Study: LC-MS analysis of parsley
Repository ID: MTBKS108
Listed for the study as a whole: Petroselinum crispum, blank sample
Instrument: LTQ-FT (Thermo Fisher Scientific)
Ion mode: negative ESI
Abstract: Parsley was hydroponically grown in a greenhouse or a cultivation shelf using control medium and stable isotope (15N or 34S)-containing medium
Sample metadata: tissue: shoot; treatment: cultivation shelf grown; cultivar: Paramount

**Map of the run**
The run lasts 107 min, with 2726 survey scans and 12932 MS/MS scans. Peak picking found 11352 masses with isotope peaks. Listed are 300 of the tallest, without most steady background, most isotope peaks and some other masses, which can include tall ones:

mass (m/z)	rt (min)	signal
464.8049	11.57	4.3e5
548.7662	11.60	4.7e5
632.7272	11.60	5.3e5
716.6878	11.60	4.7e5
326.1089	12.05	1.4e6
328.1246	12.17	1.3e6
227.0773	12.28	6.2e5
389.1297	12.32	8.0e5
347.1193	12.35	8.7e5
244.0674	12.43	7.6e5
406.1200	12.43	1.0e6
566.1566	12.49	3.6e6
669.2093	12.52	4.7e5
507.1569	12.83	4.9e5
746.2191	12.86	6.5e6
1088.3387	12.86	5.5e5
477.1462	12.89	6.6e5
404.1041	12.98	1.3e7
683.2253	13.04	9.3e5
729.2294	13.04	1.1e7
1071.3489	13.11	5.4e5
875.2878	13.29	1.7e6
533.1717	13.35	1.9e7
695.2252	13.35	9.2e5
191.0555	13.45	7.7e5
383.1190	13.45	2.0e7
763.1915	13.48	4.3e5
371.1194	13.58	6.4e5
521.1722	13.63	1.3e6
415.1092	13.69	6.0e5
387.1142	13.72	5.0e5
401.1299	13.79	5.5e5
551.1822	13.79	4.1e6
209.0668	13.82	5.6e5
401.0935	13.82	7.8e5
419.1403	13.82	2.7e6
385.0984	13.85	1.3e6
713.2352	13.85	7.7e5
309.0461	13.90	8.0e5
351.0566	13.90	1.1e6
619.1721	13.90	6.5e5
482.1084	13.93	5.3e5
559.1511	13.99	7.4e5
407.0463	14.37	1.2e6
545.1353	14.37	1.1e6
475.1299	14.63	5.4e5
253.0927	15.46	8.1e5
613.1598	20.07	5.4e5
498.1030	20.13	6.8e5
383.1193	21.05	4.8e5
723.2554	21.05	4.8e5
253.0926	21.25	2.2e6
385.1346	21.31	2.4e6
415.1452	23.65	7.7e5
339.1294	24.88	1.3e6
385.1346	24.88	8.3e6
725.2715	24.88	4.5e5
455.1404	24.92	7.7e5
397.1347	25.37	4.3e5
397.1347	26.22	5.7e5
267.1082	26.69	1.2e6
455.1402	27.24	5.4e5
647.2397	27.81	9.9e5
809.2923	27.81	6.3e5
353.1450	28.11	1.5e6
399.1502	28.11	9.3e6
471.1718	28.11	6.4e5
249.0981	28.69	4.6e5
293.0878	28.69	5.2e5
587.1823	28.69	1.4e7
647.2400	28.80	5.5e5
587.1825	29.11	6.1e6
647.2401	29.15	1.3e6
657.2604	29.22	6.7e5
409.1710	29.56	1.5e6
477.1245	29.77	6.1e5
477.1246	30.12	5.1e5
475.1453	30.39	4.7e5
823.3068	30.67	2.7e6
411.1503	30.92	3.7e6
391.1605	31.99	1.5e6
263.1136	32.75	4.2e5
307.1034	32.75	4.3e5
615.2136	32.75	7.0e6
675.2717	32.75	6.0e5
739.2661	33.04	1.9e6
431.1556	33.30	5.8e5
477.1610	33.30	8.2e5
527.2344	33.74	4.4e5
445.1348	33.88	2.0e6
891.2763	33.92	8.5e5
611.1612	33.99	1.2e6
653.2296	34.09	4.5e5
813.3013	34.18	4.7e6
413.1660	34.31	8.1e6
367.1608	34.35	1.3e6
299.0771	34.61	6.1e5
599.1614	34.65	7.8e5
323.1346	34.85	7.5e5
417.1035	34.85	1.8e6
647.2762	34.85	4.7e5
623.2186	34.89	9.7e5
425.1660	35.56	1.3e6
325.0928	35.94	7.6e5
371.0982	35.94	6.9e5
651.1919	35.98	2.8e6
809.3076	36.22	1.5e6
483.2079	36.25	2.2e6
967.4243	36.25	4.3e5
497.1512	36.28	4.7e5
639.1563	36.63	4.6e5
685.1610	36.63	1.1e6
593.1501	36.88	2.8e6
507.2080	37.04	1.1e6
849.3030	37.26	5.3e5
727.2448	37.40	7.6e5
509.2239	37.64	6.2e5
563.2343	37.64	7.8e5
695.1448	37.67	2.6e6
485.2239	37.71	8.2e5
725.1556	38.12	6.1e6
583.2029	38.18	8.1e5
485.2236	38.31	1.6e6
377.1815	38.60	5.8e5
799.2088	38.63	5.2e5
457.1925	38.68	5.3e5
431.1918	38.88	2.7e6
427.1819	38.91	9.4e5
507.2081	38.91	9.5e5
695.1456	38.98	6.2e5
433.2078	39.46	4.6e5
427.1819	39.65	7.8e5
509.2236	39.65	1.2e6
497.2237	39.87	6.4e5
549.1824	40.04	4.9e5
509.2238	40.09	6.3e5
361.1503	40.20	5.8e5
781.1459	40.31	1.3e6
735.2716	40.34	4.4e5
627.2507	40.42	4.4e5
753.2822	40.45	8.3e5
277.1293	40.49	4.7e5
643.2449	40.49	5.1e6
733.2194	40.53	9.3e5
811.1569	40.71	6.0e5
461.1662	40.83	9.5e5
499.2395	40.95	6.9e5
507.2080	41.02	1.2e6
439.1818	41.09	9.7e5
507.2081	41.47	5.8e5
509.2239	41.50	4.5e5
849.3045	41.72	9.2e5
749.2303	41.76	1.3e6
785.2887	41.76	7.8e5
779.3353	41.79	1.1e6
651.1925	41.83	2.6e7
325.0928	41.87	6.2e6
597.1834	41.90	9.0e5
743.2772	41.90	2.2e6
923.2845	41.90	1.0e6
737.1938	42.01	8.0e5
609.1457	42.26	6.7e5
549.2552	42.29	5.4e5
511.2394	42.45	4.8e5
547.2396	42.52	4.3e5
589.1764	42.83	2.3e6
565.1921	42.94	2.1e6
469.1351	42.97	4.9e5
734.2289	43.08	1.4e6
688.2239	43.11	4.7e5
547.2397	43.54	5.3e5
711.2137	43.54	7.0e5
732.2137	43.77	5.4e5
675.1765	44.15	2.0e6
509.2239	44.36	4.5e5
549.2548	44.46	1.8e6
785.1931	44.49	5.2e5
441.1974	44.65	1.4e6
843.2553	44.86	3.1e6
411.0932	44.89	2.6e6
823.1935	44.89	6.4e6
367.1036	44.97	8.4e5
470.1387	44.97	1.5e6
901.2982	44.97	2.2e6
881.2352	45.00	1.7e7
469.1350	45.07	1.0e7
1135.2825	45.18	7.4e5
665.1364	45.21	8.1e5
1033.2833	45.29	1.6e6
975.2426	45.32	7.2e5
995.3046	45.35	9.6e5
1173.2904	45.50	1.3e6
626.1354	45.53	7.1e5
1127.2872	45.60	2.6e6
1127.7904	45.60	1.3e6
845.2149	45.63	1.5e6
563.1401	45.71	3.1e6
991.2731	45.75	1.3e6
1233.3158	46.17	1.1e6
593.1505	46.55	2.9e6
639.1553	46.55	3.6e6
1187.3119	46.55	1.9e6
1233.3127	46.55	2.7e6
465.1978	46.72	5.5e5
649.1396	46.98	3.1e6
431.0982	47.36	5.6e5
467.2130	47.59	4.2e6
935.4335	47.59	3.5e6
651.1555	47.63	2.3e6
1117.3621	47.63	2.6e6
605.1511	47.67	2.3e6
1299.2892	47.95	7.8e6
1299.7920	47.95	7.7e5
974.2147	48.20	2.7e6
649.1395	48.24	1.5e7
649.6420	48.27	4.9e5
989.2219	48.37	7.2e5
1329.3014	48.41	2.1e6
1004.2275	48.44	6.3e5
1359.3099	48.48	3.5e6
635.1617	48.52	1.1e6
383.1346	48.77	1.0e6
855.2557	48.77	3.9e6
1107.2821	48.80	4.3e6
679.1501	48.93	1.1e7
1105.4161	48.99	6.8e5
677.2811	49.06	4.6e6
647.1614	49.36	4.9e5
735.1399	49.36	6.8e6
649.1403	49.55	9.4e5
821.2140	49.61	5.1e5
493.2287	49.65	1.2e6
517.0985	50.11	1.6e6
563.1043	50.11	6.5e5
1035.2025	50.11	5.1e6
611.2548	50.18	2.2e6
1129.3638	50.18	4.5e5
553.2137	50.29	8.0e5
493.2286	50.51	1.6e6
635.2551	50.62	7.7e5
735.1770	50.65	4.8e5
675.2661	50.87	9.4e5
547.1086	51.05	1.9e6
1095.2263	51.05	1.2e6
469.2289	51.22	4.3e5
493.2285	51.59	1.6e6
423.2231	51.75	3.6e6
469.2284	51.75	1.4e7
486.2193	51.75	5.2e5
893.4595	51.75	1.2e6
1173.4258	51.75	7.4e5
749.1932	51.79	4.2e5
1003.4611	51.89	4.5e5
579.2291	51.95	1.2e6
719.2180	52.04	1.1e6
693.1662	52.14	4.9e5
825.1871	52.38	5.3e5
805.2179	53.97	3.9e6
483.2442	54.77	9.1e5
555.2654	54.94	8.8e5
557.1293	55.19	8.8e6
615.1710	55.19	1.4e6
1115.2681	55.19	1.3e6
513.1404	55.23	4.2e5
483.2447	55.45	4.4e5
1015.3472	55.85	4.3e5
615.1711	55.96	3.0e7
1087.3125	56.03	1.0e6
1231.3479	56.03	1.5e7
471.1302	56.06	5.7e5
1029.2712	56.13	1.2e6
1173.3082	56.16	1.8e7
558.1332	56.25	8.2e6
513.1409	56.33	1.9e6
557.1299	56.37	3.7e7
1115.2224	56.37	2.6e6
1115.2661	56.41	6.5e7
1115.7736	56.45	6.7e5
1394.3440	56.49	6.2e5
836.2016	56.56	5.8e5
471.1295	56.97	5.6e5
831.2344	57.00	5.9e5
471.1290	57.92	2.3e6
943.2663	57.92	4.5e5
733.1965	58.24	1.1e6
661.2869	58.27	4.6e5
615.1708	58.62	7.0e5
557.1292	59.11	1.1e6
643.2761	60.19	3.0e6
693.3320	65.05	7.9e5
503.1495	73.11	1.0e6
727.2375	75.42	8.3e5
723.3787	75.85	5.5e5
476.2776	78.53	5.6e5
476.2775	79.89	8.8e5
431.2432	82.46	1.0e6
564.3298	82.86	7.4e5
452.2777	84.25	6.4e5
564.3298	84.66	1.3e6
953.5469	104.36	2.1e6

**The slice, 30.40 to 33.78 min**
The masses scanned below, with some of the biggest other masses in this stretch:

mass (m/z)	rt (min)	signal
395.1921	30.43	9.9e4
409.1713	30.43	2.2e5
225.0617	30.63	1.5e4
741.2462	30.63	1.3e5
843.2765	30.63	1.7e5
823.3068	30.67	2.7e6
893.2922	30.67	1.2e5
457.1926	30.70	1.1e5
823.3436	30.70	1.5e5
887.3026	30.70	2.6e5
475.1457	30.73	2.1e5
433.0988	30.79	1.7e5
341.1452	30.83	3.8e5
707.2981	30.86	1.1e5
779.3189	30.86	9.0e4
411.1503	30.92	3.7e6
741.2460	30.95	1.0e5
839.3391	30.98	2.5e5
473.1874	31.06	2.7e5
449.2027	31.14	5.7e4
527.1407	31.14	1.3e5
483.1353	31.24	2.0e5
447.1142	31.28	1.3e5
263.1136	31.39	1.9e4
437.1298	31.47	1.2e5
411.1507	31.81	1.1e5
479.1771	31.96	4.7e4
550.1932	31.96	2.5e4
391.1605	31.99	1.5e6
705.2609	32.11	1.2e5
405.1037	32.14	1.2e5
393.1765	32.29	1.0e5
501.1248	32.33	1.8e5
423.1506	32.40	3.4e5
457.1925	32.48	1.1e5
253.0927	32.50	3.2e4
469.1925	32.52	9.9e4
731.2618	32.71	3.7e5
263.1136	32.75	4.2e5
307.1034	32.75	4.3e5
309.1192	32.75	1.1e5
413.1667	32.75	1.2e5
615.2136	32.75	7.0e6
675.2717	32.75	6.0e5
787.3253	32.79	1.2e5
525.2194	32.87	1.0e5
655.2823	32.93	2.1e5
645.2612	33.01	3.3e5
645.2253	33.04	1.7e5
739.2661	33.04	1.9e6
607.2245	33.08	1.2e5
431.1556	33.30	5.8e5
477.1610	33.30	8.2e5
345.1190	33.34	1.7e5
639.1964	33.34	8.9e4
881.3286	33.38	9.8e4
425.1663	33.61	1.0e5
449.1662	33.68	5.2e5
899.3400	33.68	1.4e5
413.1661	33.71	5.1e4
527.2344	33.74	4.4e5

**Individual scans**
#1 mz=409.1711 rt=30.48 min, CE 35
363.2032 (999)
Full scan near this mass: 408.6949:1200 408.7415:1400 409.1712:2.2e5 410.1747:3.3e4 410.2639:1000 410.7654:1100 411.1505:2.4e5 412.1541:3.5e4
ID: Ion formula C17H29O11-; adduct and structure open. This scan alone may not settle the call. Some main peaks are unassigned, so the spectrum may be mixed.

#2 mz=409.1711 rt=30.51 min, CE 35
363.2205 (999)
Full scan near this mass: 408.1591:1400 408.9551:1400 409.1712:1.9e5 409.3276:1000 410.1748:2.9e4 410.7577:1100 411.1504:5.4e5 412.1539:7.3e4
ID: Ion formula C17H29O11-; adduct and structure open. This scan alone may not settle the call. Some main peaks are unassigned, so the spectrum may be mixed.

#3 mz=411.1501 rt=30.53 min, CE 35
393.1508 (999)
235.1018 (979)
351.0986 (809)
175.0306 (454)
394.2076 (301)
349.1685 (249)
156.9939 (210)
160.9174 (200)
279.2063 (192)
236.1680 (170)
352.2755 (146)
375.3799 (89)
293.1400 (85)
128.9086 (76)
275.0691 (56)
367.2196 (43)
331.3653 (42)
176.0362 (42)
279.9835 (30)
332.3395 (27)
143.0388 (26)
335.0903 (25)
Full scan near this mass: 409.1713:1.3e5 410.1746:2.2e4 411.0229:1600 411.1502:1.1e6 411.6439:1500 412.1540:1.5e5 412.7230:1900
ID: Ion formula probably C16H27O12-. This scan alone may not settle the call. Some main peaks are unassigned, so the spectrum may be mixed.

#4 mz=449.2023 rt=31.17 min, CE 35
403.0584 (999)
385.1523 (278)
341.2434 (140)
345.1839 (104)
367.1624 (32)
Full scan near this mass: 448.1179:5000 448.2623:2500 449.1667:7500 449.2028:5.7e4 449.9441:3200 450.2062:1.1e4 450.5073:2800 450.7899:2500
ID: Ion formula probably C20H33O11-. This scan alone may not settle the call. Some main peaks are unassigned, so the spectrum may be mixed.

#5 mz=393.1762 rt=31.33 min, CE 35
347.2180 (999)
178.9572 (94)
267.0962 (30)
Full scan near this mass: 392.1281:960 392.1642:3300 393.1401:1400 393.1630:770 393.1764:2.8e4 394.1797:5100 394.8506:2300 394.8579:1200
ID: Ion formula probably C17H29O10-. This scan alone may not settle the call. Some main peaks are unassigned, so the spectrum may be mixed.

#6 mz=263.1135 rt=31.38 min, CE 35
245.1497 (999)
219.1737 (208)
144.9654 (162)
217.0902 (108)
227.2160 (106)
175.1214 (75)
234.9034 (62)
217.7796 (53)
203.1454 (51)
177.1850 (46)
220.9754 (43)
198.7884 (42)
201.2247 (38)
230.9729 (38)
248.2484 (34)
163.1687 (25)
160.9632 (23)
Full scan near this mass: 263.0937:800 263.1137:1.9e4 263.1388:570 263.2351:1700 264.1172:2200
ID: Ion formula probably C11H19O7-. This scan alone may not settle the call. Some main peaks are unassigned, so the spectrum may be mixed.

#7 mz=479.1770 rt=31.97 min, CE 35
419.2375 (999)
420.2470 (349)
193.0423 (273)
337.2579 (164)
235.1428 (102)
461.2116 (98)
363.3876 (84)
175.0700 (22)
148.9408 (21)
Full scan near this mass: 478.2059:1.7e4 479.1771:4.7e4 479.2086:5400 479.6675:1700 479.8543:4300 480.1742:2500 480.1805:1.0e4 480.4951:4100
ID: Ion formula probably C18H32NaO13-. Another ion of the same compound would help confirm this. Some main peaks are unassigned, so the spectrum may be mixed.

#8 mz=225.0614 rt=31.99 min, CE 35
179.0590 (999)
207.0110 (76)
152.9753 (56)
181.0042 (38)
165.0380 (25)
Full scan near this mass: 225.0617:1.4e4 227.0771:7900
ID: Ion formula C7H13O8-; adduct and structure open.

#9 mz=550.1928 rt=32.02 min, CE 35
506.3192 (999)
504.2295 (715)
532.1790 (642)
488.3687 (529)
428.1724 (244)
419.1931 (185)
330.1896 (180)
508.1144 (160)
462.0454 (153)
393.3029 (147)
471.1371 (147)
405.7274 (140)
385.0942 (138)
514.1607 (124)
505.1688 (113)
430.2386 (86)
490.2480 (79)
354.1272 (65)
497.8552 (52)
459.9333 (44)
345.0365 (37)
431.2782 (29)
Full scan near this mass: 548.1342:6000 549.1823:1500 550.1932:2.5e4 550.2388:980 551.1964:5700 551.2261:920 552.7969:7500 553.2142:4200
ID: Ion formula probably C26H32NO12-. Some main peaks are unassigned, so the spectrum may be mixed.

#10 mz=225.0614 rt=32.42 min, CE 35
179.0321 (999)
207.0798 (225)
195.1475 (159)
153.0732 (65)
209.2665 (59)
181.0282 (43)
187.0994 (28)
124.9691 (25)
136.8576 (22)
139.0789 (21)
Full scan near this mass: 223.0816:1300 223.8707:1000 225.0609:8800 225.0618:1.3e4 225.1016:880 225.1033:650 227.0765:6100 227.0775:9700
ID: Ion formula probably C7H13O8-. This scan alone may not settle the call. Some main peaks are unassigned, so the spectrum may be mixed.

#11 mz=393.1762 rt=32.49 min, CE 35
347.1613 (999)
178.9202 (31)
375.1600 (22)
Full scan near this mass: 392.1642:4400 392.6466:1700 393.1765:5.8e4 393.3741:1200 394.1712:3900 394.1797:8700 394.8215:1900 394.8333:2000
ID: Ion formula probably C17H29O10-. This scan alone may not settle the call. Some main peaks are unassigned, so the spectrum may be mixed.

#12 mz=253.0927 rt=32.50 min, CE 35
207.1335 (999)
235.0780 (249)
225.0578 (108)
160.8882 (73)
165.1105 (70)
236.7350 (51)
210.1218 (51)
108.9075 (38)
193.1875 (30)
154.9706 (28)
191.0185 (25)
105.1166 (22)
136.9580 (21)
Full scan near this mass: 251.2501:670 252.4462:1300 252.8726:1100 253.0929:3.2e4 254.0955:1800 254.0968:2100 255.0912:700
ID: Ion formula probably C9H17O8-. Some main peaks are unassigned, so the spectrum may be mixed.

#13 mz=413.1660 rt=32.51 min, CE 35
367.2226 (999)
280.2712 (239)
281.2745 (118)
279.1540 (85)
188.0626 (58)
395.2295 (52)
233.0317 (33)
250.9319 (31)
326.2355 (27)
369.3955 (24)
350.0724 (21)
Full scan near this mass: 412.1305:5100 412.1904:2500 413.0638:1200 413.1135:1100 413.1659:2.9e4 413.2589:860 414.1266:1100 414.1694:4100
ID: Ion formula probably C16H29O12-. Another ion of the same compound would help confirm this. Some main peaks are unassigned, so the spectrum may be mixed.

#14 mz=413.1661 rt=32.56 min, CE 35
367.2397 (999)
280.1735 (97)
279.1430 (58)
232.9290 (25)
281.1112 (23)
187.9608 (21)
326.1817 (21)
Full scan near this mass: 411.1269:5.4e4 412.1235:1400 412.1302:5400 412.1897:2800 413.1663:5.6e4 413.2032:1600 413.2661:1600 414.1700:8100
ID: Ion formula probably C16H29O12-. Another ion of the same compound would help confirm this. Some main peaks are unassigned, so the spectrum may be mixed.

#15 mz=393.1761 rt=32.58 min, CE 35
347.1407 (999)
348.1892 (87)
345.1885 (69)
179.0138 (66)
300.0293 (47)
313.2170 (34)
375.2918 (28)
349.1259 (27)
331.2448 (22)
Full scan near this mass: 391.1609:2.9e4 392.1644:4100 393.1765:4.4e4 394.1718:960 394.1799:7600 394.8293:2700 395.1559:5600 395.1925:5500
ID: Ion formula probably C17H29O10-. This scan alone may not settle the call. Some main peaks are unassigned, so the spectrum may be mixed.

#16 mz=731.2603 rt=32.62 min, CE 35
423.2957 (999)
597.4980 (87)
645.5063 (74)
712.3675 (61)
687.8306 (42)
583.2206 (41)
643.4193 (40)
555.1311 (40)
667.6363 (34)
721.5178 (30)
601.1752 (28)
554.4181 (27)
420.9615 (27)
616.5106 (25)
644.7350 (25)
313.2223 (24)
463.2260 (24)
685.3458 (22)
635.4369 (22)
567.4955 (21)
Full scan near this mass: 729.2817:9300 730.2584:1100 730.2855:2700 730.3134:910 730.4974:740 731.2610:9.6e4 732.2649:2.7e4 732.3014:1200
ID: No confident formula. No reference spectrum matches.

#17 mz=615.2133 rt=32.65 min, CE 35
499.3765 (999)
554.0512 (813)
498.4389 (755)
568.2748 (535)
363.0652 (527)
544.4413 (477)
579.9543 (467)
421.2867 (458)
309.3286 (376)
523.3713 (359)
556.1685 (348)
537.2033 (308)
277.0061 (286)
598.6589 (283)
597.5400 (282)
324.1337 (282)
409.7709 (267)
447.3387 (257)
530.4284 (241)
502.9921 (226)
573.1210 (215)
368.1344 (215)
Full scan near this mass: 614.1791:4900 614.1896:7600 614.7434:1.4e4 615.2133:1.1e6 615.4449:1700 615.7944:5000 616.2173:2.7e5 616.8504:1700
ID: Ion formula probably C24H39O18-. Some main peaks are unassigned, so the spectrum may be mixed.

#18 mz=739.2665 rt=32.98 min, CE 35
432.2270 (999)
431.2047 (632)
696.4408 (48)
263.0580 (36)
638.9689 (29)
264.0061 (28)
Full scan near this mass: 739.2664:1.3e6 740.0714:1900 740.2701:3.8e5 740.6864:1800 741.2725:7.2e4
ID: Tentative formulas, best first: C44H39N2O9- 0.33. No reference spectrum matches.

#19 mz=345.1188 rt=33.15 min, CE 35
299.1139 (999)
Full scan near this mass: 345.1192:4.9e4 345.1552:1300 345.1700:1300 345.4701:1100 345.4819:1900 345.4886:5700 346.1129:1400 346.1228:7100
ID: Ion formula C15H21O9-; adduct and structure open.
Peaks:
299.1139 C14H19O7-

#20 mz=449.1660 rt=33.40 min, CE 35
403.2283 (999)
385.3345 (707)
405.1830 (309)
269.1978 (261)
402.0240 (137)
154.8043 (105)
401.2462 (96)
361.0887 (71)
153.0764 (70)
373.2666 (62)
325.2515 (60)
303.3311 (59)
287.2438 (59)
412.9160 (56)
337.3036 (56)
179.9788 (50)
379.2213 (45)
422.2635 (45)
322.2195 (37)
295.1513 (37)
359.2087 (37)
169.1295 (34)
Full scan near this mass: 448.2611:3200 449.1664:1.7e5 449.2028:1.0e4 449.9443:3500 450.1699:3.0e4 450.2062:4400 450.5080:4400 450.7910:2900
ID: Ion formula probably C19H29O12-. Some main peaks are unassigned, so the spectrum may be mixed.

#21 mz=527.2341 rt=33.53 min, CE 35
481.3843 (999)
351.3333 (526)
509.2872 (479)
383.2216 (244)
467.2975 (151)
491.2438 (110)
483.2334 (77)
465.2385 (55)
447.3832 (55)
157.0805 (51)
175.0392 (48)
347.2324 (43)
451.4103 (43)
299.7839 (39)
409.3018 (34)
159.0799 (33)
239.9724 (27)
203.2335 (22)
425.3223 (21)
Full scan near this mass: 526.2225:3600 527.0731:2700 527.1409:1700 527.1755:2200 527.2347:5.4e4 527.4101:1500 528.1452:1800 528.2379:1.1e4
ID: Ion formula probably C22H39O14-. This scan alone may not settle the call. Some main peaks are unassigned, so the spectrum may be mixed.

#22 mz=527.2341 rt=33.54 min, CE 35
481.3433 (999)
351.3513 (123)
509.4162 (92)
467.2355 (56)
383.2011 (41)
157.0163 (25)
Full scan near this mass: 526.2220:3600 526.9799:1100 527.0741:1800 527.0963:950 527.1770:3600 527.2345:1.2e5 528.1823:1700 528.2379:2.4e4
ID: Ion formula probably C22H39O14-. This scan alone may not settle the call. Some main peaks are unassigned, so the spectrum may be mixed.

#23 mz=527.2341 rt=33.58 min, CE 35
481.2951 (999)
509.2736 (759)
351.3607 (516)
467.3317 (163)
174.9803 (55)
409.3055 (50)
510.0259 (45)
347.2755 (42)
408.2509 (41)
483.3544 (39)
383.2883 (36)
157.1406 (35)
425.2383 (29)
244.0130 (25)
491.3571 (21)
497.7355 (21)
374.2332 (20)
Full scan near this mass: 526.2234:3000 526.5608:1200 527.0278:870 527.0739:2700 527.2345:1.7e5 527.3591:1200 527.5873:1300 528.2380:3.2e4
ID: Ion formula probably C22H39O14-. This scan alone may not settle the call. Some main peaks are unassigned, so the spectrum may be mixed.

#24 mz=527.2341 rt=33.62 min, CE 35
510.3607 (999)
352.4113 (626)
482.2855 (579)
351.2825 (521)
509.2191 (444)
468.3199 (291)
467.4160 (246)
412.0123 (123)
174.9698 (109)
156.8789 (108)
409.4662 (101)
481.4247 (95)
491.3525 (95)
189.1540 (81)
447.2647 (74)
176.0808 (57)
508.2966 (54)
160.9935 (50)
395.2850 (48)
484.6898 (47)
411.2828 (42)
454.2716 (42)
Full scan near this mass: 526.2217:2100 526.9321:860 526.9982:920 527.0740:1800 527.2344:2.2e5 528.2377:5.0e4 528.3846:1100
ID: Ion formula probably C22H39O14-. Some main peaks are unassigned, so the spectrum may be mixed.

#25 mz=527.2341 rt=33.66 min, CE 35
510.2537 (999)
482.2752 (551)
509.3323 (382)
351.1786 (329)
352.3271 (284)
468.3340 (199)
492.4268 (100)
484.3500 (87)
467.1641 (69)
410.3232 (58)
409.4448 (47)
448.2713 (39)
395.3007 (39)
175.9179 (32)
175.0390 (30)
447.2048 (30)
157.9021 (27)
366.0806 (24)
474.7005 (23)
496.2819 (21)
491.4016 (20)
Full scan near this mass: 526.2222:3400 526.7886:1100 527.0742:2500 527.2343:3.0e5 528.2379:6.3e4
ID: Ion formula probably C22H39O14-. This scan alone may not settle the call. Some main peaks are unassigned, so the spectrum may be mixed.

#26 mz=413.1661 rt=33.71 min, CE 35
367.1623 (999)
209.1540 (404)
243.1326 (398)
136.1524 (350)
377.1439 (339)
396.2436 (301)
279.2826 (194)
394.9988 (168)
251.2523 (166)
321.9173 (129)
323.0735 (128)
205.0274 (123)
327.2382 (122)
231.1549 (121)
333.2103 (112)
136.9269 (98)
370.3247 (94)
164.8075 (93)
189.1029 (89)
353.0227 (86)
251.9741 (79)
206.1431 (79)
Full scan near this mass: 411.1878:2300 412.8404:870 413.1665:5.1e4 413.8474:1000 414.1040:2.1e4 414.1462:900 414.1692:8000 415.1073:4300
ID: Ion formula C16H29O12-; adduct and structure open. Some main peaks are unassigned, so the spectrum may be mixed.

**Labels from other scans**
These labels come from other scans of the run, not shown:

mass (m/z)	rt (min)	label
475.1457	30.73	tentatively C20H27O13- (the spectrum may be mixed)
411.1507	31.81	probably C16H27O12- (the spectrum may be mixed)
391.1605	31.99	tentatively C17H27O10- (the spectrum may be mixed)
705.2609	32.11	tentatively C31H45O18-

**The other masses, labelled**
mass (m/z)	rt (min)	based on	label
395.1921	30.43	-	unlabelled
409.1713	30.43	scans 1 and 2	probably C17H29O11- (the spectrum may be mixed)
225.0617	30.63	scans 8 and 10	probably C7H13O8-
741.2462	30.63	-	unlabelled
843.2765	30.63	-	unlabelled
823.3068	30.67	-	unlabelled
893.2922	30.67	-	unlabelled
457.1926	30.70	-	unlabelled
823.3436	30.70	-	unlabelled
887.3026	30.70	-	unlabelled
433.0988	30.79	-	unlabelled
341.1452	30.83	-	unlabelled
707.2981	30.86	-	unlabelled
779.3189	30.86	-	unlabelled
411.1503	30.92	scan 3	tentatively C16H27O12- (the spectrum may be mixed)
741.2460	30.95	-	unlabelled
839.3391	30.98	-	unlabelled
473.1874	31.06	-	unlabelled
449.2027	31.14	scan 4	tentatively C20H33O11- (the spectrum may be mixed)
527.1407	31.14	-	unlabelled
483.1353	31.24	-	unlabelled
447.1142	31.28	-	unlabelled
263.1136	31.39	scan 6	tentatively C11H19O7- (the spectrum may be mixed)
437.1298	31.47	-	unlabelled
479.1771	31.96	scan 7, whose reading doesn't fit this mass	unlabelled
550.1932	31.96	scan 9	tentatively C26H32NO12- (the spectrum may be mixed)
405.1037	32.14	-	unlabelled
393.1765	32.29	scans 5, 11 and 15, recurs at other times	tentatively C17H29O10- (the spectrum may be mixed) (perhaps background, or a peak's tail)
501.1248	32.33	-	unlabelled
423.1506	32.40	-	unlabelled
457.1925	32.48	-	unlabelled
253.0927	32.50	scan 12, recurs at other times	tentatively C9H17O8- (the spectrum may be mixed) (perhaps background, or a peak's tail)
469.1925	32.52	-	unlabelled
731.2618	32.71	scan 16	unlabelled
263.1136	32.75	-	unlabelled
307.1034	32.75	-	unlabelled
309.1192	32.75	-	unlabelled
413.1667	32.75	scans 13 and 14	tentatively C16H29O12- (the spectrum may be mixed)
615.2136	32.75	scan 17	tentatively C24H39O18- (the spectrum may be mixed)
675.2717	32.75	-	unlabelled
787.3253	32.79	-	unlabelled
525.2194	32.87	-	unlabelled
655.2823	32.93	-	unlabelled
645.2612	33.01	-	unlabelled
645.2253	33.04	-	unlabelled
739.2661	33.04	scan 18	unlabelled
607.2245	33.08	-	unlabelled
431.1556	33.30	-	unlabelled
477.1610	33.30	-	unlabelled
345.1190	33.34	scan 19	C15H21O9-
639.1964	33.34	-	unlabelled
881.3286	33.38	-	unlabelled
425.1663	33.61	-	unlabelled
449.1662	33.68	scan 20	tentatively C19H29O12- (the spectrum may be mixed)
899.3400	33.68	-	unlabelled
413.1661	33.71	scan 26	probably C16H29O12- (the spectrum may be mixed)
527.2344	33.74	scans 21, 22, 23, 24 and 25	tentatively C22H39O14- (the spectrum may be mixed)